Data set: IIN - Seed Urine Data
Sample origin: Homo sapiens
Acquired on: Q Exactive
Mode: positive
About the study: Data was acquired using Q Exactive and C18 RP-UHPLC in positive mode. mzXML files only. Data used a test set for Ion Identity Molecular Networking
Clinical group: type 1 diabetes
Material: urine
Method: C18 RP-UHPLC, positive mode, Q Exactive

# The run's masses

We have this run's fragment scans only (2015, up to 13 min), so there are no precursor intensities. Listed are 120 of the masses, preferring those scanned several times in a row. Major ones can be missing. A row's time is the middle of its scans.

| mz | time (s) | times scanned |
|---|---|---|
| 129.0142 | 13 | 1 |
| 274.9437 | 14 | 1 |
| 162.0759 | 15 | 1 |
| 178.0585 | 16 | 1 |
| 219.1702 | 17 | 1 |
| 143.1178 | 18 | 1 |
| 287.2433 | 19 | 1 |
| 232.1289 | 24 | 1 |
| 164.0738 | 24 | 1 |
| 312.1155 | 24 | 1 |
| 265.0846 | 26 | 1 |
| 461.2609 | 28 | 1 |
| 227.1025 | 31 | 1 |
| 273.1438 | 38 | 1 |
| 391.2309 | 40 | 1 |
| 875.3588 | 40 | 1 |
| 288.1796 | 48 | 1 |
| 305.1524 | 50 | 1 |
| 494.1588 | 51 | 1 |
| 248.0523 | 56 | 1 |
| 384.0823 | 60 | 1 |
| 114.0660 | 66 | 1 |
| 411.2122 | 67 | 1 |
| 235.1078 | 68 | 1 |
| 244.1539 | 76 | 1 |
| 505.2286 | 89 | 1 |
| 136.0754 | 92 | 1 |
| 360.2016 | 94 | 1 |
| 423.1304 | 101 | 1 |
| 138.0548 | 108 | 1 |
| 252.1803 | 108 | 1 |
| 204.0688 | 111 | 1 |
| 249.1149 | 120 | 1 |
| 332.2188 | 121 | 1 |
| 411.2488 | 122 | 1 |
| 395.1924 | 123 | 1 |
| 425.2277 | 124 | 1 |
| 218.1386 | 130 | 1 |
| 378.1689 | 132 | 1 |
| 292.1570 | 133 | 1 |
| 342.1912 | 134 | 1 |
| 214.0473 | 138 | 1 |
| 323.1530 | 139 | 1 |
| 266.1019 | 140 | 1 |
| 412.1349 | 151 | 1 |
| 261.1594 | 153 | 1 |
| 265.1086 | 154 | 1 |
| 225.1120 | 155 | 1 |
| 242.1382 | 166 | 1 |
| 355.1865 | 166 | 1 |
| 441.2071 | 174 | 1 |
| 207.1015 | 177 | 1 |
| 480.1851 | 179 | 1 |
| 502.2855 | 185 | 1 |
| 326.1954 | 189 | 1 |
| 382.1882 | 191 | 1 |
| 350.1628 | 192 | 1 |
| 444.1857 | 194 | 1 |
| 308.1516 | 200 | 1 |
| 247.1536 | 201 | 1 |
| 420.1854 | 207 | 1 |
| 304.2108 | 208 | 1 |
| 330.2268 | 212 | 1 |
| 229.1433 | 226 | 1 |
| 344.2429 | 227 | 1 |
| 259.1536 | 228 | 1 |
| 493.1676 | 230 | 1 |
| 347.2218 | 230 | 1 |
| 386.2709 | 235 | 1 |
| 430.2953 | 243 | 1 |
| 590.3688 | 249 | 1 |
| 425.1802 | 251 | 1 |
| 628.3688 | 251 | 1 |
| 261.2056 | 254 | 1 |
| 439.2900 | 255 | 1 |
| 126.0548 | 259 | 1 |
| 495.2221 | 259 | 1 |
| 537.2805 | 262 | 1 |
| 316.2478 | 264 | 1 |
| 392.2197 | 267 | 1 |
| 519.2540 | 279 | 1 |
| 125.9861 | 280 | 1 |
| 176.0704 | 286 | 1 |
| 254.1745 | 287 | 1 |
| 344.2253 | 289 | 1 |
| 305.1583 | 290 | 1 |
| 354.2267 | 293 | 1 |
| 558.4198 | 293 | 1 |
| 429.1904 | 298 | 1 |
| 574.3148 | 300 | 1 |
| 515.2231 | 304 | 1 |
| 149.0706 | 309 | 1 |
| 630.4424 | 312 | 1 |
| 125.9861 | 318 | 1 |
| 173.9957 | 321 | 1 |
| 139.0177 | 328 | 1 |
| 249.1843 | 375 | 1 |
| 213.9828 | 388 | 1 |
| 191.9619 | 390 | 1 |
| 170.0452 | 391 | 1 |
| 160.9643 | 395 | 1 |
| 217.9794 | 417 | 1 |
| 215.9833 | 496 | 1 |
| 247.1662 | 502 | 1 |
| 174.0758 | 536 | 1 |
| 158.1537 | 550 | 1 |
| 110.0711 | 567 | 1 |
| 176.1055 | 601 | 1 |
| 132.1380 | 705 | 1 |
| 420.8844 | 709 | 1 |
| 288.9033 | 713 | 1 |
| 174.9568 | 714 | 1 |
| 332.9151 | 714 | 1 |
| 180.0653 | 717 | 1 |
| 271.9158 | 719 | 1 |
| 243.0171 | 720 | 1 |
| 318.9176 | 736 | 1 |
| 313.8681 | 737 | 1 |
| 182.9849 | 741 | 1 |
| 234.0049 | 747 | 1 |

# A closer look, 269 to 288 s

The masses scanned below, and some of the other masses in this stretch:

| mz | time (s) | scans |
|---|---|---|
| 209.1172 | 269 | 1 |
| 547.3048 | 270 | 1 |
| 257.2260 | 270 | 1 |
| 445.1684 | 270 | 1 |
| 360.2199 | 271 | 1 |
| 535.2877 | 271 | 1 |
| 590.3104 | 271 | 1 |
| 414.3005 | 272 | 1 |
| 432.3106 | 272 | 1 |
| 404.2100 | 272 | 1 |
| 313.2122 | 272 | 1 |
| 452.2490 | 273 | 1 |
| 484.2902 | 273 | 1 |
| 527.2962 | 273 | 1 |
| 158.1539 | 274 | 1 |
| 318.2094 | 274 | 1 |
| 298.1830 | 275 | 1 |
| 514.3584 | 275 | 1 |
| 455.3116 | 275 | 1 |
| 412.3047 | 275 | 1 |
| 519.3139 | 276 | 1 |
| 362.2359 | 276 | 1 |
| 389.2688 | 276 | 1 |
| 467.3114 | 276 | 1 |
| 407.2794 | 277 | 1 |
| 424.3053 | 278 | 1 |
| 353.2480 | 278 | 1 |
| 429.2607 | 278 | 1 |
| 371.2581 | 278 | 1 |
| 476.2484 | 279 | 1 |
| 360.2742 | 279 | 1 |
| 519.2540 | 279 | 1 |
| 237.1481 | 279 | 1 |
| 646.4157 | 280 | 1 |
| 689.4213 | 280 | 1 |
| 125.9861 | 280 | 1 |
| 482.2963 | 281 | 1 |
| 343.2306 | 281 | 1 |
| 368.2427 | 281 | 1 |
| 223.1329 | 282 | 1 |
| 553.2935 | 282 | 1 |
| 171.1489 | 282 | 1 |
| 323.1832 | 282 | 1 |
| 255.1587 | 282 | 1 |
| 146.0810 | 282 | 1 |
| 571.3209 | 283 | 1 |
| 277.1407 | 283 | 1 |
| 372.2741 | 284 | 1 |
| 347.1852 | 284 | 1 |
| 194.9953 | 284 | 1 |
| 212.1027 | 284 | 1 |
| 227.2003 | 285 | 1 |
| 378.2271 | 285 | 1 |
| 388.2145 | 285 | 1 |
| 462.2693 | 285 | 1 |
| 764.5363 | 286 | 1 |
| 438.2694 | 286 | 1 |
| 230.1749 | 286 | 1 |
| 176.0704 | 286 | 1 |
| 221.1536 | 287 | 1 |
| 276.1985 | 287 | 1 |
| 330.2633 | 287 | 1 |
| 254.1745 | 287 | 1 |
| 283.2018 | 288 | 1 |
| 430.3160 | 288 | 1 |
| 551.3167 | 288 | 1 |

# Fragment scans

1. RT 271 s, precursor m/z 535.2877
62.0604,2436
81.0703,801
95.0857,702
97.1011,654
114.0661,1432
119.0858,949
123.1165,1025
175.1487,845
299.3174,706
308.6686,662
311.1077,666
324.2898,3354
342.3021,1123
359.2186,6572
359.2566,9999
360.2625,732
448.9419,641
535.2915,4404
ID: Ion C27H44NaO9+, likely [M+Na]+ of C27H44O9; structure open.

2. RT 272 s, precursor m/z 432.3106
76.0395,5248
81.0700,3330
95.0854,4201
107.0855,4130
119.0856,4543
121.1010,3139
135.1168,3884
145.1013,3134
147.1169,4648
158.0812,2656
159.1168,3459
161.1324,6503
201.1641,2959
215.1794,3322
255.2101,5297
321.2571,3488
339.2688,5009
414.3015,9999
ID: Ion formula C26H42NO4+; adduct and structure open. Likely class: Steroids and steroid derivatives.

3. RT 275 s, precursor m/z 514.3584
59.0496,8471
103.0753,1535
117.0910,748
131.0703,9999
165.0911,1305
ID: Ion C24H52NO10+, likely [M+NH4]+ of C24H48O10; structure open.
Chance of each structure for C24H48O10 [M+NH4]+:
CC(O)COC(C)COC(C)COC(C)COC(C)COC(C)COC(C)COC(C)C(=O)O (in silico), p=0.16
CC(O)COC(C)COC(C)COC(C)C(=O)OC(C)COC(C)COC(C)COC(C)CO, p=0.08
CC(O)COC(C)COC(C)COC(C)COC(C)COC(C)COC(C)COCCC(=O)O, p=0.04
not listed, p=0.72

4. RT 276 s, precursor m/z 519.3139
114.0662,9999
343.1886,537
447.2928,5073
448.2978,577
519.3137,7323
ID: Elutes with scan 3, and the two masses fit one molecule, C24H48O10, as [M+NH4]+ there and [M+Na]+ here. The ion is then C24H48NaO10+.

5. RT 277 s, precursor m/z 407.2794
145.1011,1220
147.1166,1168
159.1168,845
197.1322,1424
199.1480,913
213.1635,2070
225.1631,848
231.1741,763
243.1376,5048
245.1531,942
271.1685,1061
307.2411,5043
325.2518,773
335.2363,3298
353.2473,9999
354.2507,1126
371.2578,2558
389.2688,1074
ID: Neutral formula C24H38O5 ([M+H]+); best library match 3-alpha-7-beta-12-keto, SMILES C1CC(O)CC2CC(O)C3C(CC(=O)C4(C)C(C(C)CCC(=O)O)CCC34)C12C. Compound class: Lipids and lipid-like molecules / Steroids and steroid derivatives.

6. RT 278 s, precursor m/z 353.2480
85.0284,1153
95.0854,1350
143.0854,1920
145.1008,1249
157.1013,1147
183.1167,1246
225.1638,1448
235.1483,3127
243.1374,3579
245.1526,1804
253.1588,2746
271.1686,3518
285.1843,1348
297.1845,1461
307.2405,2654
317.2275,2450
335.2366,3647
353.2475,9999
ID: Ion formula C24H33O2+; adduct and structure open. Likely class: Steroids and steroid derivatives.

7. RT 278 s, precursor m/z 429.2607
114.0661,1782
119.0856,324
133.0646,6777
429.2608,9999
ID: Comes out with scan 5, and together they fit one molecule, C24H38O5, as [M+H]+ there and [M+Na]+ here. From this scan alone: Ranked ion formulas (unconfirmed): C22H33N6O3+ 0.15. Low-mass fragments fit 114.0661 C4H8N3O+.

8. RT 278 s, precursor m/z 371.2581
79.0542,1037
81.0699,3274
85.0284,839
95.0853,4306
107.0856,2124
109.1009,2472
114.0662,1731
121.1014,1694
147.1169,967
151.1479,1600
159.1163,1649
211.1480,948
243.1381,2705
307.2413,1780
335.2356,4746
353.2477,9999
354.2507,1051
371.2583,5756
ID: Appears at about the same time as scan 5, and the two masses fit one molecule, C24H38O5, as [M+H]+ there and [M+H-2H2O]+ here. The ion is then C24H35O3+.

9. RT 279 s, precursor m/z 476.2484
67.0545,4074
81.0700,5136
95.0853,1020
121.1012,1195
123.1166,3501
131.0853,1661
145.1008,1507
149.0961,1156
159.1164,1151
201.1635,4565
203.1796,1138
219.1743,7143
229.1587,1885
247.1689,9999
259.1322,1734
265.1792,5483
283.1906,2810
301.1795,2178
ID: Ion C22H38NO10+, likely [M+NH4]+ of C22H34O10; structure open.

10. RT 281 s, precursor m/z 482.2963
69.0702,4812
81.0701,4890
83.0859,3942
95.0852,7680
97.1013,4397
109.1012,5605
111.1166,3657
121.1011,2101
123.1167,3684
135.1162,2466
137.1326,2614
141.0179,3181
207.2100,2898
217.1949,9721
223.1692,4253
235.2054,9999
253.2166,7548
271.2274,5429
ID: Ion C22H44NO10+, likely [M+NH4]+ of C22H40O10; structure open. Likely class: Fatty Acyls.

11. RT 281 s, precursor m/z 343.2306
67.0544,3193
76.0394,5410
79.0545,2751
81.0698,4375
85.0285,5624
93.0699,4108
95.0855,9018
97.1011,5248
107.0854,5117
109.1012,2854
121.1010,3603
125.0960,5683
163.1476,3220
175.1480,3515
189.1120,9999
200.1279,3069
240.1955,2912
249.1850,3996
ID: Low-mass fragments fit 125.0960 C8H13O+, 97.1011 C7H13+, 95.0855 C7H11+, 85.0285 C4H5O2+, 76.0394 C2H6NO2+.

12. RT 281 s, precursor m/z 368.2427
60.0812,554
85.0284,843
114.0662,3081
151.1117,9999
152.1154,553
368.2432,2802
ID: Best ion formula, uncertain: C20H34NO5+.

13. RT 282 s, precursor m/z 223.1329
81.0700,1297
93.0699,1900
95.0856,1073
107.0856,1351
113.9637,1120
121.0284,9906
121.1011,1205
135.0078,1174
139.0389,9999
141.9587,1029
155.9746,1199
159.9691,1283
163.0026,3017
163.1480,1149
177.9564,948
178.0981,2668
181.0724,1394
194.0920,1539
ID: Ion C13H19O3+, likely [M+H]+ of C13H18O3; structure open.
Chance of each structure for C13H18O3 [M+H]+:
Hexyl salicylate, CCCCCCOC(=O)c1ccccc1O, p=0.14
propan-2-yl 2-propan-2-yloxybenzoate, CC(C)OC(=O)c1ccccc1OC(C)C, p=0.04
not listed, p=0.82

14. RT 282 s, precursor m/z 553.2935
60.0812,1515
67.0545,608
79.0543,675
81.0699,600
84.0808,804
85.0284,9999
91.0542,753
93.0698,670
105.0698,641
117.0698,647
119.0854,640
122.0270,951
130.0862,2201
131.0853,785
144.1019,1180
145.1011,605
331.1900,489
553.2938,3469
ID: Ranked ion formulas (unconfirmed): C28H45N2O7S+ 0.41. Low-mass fragments fit 144.1019 C7H14NO2+, 130.0862 C6H12NO2+, 85.0284 C4H5O2+, 84.0808 C5H10N+, 60.0812 C3H10N+.

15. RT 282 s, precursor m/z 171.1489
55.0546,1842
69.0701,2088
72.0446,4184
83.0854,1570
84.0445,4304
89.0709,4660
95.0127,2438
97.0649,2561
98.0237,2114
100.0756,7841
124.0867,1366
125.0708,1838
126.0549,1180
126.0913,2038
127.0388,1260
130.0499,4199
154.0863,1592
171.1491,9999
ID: Ion C9H19N2O+, likely [M+H]+ of C9H18N2O; structure open.
Chance of each structure for C9H18N2O [M+H]+:
3-Cyclohexyl-1,1-dimethylurea, CN(C)C(=O)NC1CCCCC1, p=0.12
not listed, p=0.88

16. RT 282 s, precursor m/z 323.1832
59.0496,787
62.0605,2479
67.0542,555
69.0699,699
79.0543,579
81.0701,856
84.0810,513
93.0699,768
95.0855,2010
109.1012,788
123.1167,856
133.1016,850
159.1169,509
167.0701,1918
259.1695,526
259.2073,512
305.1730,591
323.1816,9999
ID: Losses from the precursor: H2O to 305.1730. Low-mass fragments fit 133.1016 C10H13+, 123.1167 C9H15+, 95.0855 C7H11+, 81.0701 C6H9+, 62.0605 C2H8NO+.

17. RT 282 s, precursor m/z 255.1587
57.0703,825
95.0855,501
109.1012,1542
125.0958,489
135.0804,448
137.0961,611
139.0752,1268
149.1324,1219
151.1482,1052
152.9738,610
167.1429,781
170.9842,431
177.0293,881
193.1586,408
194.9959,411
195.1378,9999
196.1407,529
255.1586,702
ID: Ion C14H23O4+, likely [M+H]+ of C14H22O4; structure open.

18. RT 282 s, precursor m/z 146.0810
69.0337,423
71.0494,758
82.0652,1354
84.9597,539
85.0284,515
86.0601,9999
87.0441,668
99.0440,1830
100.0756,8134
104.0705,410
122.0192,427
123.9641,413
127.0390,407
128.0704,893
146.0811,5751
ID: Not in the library, but it fragments like 3-hydroxybutyroyl 5-aminovaleric acid (CC(O)CC(=O)NCCCCC(=O)O) offset by -58.0419 = -C3H6O. Formula C6H11NO3, [M+H]+. The link is tentative.

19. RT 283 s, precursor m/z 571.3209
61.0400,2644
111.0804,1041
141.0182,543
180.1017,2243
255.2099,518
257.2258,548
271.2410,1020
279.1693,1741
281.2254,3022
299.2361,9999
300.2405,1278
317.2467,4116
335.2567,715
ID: Ranked ion formulas (unconfirmed): C28H47N2O10+ 0.23. Low-mass fragments fit 141.0182 C6H5O4+, 111.0804 C7H11O+.

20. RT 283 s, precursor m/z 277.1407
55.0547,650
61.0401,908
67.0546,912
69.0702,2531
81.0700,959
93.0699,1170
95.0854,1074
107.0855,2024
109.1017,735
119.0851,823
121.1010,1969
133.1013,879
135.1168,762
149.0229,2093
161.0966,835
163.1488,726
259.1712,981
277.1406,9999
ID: Comes out with scan 17, and together they fit one molecule, C14H22O4, as [M+H]+ there and [M+Na]+ here. The ion is then C14H22NaO4+.

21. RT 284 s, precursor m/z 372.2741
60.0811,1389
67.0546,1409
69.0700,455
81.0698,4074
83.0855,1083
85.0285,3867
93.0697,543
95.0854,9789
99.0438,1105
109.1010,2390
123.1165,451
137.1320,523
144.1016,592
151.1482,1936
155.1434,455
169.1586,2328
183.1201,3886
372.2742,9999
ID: Best ion formula, uncertain: C20H38NO5+.

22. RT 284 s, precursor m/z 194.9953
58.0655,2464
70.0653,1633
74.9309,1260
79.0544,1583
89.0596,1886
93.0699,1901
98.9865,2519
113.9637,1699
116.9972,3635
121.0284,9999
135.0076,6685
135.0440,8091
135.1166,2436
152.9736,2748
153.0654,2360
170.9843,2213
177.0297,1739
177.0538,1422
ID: Probably not a sample metabolite as such: calcium adduct ion, CaC2H8N4O2Cl+.

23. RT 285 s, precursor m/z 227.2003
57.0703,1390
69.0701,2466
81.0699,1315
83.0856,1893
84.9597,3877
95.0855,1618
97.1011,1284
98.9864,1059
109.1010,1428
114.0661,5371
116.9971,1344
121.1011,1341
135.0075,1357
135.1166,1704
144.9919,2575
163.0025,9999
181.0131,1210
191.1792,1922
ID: Ion formula C14H27O2+; adduct and structure open. This scan alone may not settle the call. Much of the strong signal is not assigned to this ion.

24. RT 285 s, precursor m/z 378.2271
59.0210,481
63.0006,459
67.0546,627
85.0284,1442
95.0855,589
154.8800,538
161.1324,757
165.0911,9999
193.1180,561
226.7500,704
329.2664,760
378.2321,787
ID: Best ion formula, uncertain: C21H32NO5+.

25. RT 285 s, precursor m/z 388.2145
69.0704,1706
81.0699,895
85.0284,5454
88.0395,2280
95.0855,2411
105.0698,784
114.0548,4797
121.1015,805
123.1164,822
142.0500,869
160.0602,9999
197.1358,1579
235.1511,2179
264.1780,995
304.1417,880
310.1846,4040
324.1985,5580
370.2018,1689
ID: Best ion formula, uncertain: C19H34NO5S+. This ion alone may not settle the call.

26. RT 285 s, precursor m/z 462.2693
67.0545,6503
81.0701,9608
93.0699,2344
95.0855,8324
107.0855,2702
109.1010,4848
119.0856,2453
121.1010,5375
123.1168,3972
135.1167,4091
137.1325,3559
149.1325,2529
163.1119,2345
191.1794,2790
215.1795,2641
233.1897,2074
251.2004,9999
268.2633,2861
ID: Ion formula C22H40NO9+; adduct and structure open.

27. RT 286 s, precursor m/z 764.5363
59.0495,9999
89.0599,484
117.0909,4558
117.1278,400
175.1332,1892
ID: Low-mass fragments fit 117.0909 C6H13O2+, 59.0495 C3H7O+.

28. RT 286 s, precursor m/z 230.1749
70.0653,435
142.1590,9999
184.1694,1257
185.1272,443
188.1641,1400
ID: [M+H]+ of C12H23NO3, probably 2-acetamidodecanoic acid, CCCCCCCCC(NC(C)=O)C(=O)O. Likely class: Carboxylic acids and derivatives.
Chance of each structure for C12H23NO3 [M+H]+:
2-acetamidodecanoic acid, CCCCCCCCC(NC(C)=O)C(=O)O, p=0.74
not listed, p=0.26

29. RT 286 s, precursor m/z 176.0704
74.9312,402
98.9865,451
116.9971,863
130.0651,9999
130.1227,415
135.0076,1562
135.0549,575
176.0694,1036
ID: [M+H]+ of C10H9NO2; best candidate, uncertain: Indole-3-acetic acid, O=C(O)Cc1c[nH]c2ccccc12.
Chance of each structure for C10H9NO2 [M+H]+:
Indole-3-acetic acid, O=C(O)Cc1c[nH]c2ccccc12, p=0.55
not listed, p=0.45

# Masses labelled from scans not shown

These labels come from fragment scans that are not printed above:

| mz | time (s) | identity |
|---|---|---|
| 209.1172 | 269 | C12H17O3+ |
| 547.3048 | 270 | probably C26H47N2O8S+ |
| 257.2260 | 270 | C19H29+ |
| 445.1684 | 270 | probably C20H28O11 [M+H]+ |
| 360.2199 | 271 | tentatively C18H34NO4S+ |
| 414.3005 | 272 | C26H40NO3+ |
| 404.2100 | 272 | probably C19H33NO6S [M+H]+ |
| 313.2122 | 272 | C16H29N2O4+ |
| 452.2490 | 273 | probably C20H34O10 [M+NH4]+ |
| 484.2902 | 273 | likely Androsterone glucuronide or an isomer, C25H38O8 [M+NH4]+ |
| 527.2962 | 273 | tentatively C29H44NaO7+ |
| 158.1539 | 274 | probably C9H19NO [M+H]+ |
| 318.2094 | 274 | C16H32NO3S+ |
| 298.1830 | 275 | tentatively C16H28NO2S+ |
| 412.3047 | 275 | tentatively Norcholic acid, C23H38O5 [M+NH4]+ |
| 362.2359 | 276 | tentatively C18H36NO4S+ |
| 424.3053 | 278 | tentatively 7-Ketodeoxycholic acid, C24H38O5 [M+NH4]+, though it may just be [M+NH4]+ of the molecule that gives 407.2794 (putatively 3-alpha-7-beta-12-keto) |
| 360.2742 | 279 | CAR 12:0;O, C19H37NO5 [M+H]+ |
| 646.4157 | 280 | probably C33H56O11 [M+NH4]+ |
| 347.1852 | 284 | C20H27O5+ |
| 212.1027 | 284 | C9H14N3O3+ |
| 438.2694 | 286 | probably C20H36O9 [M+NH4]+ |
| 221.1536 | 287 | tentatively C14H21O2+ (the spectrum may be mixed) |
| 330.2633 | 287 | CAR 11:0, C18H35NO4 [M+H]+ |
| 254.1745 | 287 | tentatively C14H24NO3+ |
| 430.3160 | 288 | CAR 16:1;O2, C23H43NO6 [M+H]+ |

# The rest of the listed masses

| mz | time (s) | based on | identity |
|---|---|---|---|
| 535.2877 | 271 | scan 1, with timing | probably C27H44O9 [M+Na]+, though it may just be [M+K]+ of the molecule that gives 514.3584 (C24H48O10) |
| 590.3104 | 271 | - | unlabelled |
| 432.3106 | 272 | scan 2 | C26H42NO4+ |
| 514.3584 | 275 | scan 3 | probably C24H48O10 [M+NH4]+ |
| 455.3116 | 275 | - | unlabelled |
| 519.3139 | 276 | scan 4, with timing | probably [M+Na]+ of the molecule that gives 514.3584 (C24H48O10) |
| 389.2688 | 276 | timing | probably [M+H-H2O]+ of the molecule that gives 407.2794 (putatively 3-alpha-7-beta-12-keto) |
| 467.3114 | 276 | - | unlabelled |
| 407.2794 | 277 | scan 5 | putatively 3-alpha-7-beta-12-keto, C24H38O5 [M+H]+ |
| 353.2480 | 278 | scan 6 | C24H33O2+ |
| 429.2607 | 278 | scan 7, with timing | probably [M+Na]+ of the molecule that gives 407.2794 (putatively 3-alpha-7-beta-12-keto) |
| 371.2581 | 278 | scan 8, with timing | probably [M+H-2H2O]+ of the molecule that gives 407.2794 (putatively 3-alpha-7-beta-12-keto) |
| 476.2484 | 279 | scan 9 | probably C22H34O10 [M+NH4]+ |
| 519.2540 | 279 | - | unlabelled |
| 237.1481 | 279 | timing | probably [M+H-H2O]+ of the molecule that gives 255.1587 (C14H22O4) |
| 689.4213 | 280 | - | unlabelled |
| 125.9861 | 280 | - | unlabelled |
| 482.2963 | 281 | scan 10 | probably C22H40O10 [M+NH4]+ |
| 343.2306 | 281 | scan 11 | unlabelled |
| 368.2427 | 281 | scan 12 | tentatively C20H34NO5+ |
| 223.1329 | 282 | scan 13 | probably C13H18O3 [M+H]+ |
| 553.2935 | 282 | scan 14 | unlabelled |
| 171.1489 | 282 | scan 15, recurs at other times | probably C9H18N2O [M+H]+ (perhaps background, or a peak's tail) |
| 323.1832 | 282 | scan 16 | unlabelled |
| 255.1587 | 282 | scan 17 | probably C14H22O4 [M+H]+ |
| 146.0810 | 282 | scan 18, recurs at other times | probably C6H11NO3 [M+H]+ (perhaps background, or a peak's tail) |
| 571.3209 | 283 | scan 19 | unlabelled |
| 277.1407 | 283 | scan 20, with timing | probably [M+Na]+ of the molecule that gives 255.1587 (C14H22O4) |
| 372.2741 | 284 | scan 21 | tentatively C20H38NO5+ |
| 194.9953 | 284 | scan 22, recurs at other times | probably a calcium adduct ion (perhaps background, or a peak's tail) |
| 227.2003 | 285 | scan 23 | probably C14H27O2+ (the spectrum may be mixed) |
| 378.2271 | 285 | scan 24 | tentatively C21H32NO5+ |
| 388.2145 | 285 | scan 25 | tentatively C19H34NO5S+ |
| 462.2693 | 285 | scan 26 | C22H40NO9+ |
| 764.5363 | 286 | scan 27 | unlabelled |
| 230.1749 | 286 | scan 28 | likely 2-acetamidodecanoic acid, C12H23NO3 [M+H]+ |
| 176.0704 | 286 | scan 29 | tentatively Indole-3-acetic acid, C10H9NO2 [M+H]+ |
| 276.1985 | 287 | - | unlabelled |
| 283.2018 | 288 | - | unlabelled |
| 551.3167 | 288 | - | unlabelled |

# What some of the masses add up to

- At 275 s, 2 masses probably come from one molecule, C24H48O10: 514.3584 [M+NH4]+ and 519.3139 [M+Na]+.
- At 277 s, 4 masses probably come from one molecule, putatively 3-alpha-7-beta-12-keto (C24H38O5): 407.2794 [M+H]+, 429.2607 [M+Na]+, 389.2688 [M+H-H2O]+ and 371.2581 [M+H-2H2O]+.
- At 282 s, 3 masses probably come from one molecule, C14H22O4: 255.1587 [M+H]+, 277.1407 [M+Na]+ and 237.1481 [M+H-H2O]+.